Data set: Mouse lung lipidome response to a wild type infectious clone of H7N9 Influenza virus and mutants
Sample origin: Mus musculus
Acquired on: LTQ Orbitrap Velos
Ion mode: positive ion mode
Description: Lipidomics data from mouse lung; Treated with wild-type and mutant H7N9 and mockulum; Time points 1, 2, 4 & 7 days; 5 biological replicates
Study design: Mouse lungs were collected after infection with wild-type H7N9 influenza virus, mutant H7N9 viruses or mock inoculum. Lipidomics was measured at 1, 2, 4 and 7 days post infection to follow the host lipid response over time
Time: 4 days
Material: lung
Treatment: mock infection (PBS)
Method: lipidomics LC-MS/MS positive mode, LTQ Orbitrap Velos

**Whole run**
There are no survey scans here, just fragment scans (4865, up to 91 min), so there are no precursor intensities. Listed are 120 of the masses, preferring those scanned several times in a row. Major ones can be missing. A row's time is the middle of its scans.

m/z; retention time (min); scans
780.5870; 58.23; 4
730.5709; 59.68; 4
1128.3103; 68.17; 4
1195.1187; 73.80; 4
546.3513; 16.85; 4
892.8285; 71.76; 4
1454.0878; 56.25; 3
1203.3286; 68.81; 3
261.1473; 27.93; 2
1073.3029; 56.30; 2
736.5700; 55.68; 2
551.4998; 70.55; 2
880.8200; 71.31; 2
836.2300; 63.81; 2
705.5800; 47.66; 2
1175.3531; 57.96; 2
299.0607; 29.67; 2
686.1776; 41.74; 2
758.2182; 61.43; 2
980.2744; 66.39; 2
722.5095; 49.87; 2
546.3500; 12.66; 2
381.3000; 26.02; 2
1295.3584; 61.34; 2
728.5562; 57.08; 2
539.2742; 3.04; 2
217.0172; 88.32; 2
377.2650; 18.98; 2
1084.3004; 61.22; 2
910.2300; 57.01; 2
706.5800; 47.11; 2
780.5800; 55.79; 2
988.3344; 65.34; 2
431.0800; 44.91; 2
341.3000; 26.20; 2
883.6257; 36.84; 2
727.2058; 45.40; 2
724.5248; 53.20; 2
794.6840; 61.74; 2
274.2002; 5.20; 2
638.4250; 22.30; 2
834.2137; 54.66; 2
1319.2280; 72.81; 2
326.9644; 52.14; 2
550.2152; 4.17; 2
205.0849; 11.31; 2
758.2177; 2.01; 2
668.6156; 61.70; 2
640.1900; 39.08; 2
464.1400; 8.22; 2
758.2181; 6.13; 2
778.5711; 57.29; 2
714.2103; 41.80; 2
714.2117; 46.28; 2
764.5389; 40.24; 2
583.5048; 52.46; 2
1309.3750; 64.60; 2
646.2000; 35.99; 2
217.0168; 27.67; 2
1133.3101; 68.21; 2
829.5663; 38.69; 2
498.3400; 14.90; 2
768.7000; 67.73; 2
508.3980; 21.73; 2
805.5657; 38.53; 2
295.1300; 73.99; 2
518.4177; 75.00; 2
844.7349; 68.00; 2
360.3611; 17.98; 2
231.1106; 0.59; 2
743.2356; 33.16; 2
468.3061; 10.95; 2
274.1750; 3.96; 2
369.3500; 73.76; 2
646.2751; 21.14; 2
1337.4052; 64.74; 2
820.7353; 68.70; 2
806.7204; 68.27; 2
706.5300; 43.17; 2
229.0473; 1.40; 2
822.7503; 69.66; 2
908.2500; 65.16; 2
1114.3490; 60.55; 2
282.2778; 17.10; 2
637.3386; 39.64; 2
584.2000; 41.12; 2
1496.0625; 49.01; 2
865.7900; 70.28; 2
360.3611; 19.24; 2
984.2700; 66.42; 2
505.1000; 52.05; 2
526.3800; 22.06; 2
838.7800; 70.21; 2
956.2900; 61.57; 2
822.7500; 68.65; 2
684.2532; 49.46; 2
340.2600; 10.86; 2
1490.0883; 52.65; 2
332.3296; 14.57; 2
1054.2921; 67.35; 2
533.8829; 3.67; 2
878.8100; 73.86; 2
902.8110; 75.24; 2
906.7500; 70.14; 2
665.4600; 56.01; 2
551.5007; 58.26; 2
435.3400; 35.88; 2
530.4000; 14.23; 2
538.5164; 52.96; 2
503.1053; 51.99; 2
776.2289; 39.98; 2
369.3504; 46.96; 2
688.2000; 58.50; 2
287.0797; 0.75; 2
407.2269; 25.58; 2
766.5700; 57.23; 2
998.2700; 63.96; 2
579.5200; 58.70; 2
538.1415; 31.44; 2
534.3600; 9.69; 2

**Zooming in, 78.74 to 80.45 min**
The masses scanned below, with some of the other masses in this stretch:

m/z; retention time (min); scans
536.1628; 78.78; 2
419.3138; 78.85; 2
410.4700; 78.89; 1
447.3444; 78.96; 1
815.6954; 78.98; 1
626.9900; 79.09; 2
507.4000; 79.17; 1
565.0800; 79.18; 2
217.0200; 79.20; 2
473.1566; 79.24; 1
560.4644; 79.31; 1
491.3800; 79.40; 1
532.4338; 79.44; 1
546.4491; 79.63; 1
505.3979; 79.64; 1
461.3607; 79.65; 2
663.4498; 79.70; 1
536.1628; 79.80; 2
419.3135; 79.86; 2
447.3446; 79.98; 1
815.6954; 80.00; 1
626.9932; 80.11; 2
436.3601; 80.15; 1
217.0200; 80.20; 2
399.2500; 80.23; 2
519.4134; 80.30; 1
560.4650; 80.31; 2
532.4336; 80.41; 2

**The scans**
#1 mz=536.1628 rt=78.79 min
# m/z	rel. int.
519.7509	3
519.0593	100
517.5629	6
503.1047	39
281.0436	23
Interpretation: Likely siloxane background ion. A better scan would help confirm this. Confidence 0.93.

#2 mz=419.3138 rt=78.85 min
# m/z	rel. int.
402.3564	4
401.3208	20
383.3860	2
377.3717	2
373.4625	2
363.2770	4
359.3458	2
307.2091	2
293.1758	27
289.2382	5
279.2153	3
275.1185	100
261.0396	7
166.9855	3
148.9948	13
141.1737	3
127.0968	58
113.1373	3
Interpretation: Ion formula C26H43O4+; adduct and structure open. A better scan would help confirm this. Much of the strong signal is not assigned to this ion.

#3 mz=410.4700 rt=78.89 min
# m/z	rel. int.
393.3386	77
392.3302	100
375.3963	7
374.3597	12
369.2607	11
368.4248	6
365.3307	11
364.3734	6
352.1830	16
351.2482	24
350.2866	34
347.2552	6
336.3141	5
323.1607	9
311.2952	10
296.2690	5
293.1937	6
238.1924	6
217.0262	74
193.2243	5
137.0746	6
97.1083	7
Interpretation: Ion formula probably C28H60N+. Much of the strong signal is not assigned to this ion.

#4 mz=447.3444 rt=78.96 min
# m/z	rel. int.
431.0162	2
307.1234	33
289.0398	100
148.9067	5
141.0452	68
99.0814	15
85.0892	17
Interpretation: Ion formula probably C28H47O4+. A better scan would help confirm this. Much of the strong signal is not assigned to this ion.

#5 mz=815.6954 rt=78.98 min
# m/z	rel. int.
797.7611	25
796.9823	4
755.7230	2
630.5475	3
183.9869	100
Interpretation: Ion formula probably C47H96N2O6P+. A better scan would help confirm this.

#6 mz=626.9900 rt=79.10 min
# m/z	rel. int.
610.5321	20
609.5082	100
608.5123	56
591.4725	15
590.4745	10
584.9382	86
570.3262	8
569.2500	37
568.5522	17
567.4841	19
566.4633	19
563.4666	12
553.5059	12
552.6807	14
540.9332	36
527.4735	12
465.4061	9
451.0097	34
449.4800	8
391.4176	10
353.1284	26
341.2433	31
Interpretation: Likely inorganic or metal-containing ion. A better scan would help confirm this. Confidence 0.77.

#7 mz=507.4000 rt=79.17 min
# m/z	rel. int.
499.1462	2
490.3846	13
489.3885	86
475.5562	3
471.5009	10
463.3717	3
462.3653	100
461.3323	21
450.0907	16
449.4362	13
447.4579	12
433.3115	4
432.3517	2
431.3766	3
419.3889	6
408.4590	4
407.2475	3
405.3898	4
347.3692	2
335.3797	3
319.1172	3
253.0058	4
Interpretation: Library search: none. Tentative formulas, best first: C26H55N2O7+ 0.22.

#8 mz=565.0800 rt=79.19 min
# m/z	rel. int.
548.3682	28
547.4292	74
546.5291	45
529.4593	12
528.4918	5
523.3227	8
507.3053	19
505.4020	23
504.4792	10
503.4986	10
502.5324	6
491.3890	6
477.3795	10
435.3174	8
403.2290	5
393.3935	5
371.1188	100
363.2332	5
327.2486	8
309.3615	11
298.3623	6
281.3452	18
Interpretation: [M+H]+ of C16H26N2O16P2; a weak lead is dTDP-D-glucose, Cc1cn(C2CC(O)C(COP(=O)(O)OP(=O)(O)OC3OC(CO)C(O)C(O)C3O)O2)c(=O)[nH]c1=O or something close to it.

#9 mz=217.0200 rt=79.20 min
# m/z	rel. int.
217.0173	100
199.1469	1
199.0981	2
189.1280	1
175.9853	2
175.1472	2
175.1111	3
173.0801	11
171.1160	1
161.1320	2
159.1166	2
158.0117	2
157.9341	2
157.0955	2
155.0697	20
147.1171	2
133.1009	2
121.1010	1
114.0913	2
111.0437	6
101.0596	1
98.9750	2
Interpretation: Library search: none. Formula: undetermined.

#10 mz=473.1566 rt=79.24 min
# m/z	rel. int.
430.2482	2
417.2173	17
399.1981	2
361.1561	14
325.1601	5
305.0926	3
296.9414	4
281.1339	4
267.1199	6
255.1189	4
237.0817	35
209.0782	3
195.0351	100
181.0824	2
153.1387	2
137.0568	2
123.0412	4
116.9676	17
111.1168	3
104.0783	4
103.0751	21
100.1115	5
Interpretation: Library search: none. Formula: undetermined. Low-mass fragments fit 103.0751 C5H11O2+, 100.1115 C6H14N+.

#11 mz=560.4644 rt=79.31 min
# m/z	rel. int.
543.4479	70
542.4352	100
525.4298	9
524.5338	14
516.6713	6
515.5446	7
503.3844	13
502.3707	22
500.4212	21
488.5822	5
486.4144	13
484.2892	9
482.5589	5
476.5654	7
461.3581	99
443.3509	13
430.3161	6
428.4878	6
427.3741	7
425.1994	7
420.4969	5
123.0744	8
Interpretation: Ion formula probably C35H62NO4+. A better scan would help confirm this.

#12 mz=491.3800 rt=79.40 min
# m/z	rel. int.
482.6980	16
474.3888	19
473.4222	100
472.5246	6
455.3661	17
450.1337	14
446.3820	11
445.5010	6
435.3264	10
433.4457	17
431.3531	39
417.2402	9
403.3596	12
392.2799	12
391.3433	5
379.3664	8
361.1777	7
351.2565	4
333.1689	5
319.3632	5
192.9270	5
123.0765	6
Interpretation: Ion formula probably C29H51N2O4+. A better scan would help confirm this. Much of the strong signal is not assigned to this ion.

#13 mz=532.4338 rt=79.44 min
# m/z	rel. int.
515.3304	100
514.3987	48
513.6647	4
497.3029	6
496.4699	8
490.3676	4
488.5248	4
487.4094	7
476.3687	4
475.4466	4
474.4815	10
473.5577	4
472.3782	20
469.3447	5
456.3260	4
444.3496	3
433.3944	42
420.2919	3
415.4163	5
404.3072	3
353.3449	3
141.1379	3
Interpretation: Ion formula probably C33H58NO4+. A better scan would help confirm this.

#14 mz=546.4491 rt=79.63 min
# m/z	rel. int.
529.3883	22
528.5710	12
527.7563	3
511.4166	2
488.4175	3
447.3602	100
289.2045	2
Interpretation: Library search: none. Tentative formulas, best first: C34H60NO4+ 0.29.

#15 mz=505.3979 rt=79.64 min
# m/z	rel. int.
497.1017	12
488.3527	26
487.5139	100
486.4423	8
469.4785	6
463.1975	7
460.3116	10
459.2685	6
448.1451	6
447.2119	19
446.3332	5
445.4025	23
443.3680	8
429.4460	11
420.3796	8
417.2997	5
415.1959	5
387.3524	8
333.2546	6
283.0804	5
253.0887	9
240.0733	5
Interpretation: Ion formula probably C30H53N2O4+. A better scan would help confirm this. Much of the strong signal is not assigned to this ion.

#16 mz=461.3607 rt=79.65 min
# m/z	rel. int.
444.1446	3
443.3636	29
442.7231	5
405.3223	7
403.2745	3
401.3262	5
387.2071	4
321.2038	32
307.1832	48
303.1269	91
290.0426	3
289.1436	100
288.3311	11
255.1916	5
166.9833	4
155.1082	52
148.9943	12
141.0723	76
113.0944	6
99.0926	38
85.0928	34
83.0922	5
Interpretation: Ion formula C29H49O4+; adduct and structure open. A better scan would help confirm this. Much of the strong signal is not assigned to this ion.

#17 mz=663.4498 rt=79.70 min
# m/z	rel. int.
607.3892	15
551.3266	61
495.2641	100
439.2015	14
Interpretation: [M+H]+ of C42H63O4P, probably Tris(2,4-di-tert-butylphenyl)phosphate, CC(C)(C)c1ccc(OP(=O)(Oc2ccc(C(C)(C)C)cc2C(C)(C)C)Oc2ccc(C(C)(C)C)cc2C(C)(C)C)c(C(C)(C)C)c1. Confidence 0.80. Likely class: Organic phosphoric acids and derivatives.
Annotated peaks: 439.2015 C26H32O4P+; 495.2641 C30H40O4P+ loss of C12H24; 551.3266 C34H48O4P+ loss of C8H16; 607.3892 C38H56O4P+ loss of C4H8
Structure candidates for C42H63O4P [M+H]+, most likely first: Tris(2,4-di-tert-butylphenyl)phosphate, CC(C)(C)c1ccc(OP(=O)(Oc2ccc(C(C)(C)C)cc2C(C)(C)C)Oc2ccc(C(C)(C)C)cc2C(C)(C)C)c(C(C)(C)C)c1, p=80%; tris(3,5-ditert-butylphenyl) phosphate, CC(C)(C)c1cc(OP(=O)(Oc2cc(C(C)(C)C)cc(C(C)(C)C)c2)Oc2cc(C(C)(C)C)cc(C(C)(C)C)c2)cc(C(C)(C)C)c1, p=4%; not listed, p=16%

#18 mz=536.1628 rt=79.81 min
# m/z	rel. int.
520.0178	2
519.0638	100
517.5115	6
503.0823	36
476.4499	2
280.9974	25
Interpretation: Likely siloxane background ion. A better scan would help confirm this. Confidence 0.93.

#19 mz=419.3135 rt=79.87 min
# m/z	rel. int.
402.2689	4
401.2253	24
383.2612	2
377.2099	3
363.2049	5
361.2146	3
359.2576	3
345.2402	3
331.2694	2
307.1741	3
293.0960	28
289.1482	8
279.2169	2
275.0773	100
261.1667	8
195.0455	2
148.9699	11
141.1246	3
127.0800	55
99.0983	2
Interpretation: Ion formula C26H43O4+; adduct and structure open. A better scan would help confirm this. Much of the strong signal is not assigned to this ion.

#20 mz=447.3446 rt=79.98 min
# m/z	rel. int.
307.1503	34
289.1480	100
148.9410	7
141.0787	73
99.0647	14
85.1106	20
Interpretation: Ion formula probably C28H47O4+. A better scan would help confirm this. Much of the strong signal is not assigned to this ion.

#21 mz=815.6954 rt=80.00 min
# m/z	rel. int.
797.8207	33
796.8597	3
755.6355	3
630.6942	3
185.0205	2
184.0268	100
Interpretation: Ion formula probably C47H96N2O6P+.

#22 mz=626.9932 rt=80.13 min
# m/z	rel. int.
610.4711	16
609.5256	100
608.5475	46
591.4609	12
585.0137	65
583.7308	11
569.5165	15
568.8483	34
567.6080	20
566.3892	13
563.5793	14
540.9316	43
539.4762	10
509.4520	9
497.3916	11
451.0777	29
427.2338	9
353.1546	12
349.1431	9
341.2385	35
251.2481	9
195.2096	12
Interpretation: Likely inorganic or metal-containing ion. A better scan would help confirm this. Confidence 0.78.

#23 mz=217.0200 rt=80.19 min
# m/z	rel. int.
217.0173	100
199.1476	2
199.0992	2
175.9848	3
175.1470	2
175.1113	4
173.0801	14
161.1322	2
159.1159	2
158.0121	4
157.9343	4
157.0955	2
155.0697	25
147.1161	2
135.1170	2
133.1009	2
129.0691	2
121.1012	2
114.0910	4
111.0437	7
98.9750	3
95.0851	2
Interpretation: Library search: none. Formula: undetermined.

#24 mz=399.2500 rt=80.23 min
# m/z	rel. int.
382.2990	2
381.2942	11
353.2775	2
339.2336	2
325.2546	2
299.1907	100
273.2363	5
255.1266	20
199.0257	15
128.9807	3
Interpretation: Ion formula C18H40O7P+; adduct and structure open. A better scan would help confirm this. Much of the strong signal is not assigned to this ion.

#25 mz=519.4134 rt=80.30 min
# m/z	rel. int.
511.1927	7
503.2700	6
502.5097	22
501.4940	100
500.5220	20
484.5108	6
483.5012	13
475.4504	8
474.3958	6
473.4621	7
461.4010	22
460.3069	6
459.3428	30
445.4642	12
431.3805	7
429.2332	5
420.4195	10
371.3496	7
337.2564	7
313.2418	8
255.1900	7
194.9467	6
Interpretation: Ion formula probably C31H55N2O4+. A better scan would help confirm this. Much of the strong signal is not assigned to this ion.

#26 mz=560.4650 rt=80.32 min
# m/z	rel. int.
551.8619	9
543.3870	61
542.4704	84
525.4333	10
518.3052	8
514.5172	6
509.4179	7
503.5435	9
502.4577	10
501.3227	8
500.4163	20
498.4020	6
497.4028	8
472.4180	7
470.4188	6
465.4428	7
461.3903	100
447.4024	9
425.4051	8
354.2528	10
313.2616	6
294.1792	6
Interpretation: Ion formula probably C35H62NO4+. A better scan would help confirm this.

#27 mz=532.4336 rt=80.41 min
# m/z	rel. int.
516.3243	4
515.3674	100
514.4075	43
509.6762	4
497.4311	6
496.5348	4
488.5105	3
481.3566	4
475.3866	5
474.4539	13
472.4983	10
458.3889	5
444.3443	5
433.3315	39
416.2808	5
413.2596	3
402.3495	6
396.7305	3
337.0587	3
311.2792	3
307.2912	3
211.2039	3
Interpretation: Ion formula probably C33H58NO4+. A better scan would help confirm this. Much of the strong signal is not assigned to this ion.

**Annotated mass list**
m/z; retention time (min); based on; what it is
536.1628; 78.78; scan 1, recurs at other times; probably a siloxane background ion (perhaps background, or a peak's tail)
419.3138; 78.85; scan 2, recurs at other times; probably C26H43O4+ (the spectrum may be mixed) (perhaps background, or a peak's tail)
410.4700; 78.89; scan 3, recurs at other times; tentatively C28H60N+ (the spectrum may be mixed) (perhaps background, or a peak's tail)
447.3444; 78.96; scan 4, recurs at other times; tentatively C28H47O4+ (the spectrum may be mixed) (perhaps background, or a peak's tail)
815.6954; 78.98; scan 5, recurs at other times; tentatively C47H96N2O6P+ (perhaps background, or a peak's tail)
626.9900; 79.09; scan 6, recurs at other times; probably an inorganic or metal-containing ion (perhaps background, or a peak's tail)
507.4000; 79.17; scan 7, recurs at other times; unknown (perhaps background, or a peak's tail)
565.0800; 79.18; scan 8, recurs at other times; tentatively dTDP-D-glucose or an isomer, C16H26N2O16P2 [M+H]+ (perhaps background, or a peak's tail)
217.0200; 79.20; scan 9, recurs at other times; unknown (perhaps background, or a peak's tail)
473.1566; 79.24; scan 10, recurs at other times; unknown (perhaps background, or a peak's tail)
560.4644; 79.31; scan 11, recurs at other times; tentatively C35H62NO4+ (perhaps background, or a peak's tail)
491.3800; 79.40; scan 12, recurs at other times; tentatively C29H51N2O4+ (the spectrum may be mixed) (perhaps background, or a peak's tail)
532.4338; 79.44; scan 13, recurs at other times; tentatively C33H58NO4+ (perhaps background, or a peak's tail)
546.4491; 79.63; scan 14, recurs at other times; unknown (perhaps background, or a peak's tail)
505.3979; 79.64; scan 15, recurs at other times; tentatively C30H53N2O4+ (the spectrum may be mixed) (perhaps background, or a peak's tail)
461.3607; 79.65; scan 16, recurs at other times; probably C29H49O4+ (the spectrum may be mixed) (perhaps background, or a peak's tail)
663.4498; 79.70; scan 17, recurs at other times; likely Tris(2,4-di-tert-butylphenyl)phosphate, C42H63O4P [M+H]+, usually a lab contaminant (perhaps background, or a peak's tail)
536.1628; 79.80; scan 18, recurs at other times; probably a siloxane background ion (perhaps background, or a peak's tail)
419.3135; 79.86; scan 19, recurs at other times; probably C26H43O4+ (the spectrum may be mixed) (perhaps background, or a peak's tail)
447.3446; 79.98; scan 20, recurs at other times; tentatively C28H47O4+ (the spectrum may be mixed) (perhaps background, or a peak's tail)
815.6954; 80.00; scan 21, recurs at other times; tentatively C47H96N2O6P+ (perhaps background, or a peak's tail)
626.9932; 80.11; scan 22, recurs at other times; probably an inorganic or metal-containing ion (perhaps background, or a peak's tail)
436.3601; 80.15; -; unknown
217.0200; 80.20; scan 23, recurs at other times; unknown (perhaps background, or a peak's tail)
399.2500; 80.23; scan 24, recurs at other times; probably C18H40O7P+ (the spectrum may be mixed) (perhaps background, or a peak's tail)
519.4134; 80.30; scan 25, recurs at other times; tentatively C31H55N2O4+ (the spectrum may be mixed) (perhaps background, or a peak's tail)
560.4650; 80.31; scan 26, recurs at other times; tentatively C35H62NO4+ (perhaps background, or a peak's tail)
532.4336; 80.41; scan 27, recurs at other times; tentatively C33H58NO4+ (the spectrum may be mixed) (perhaps background, or a peak's tail)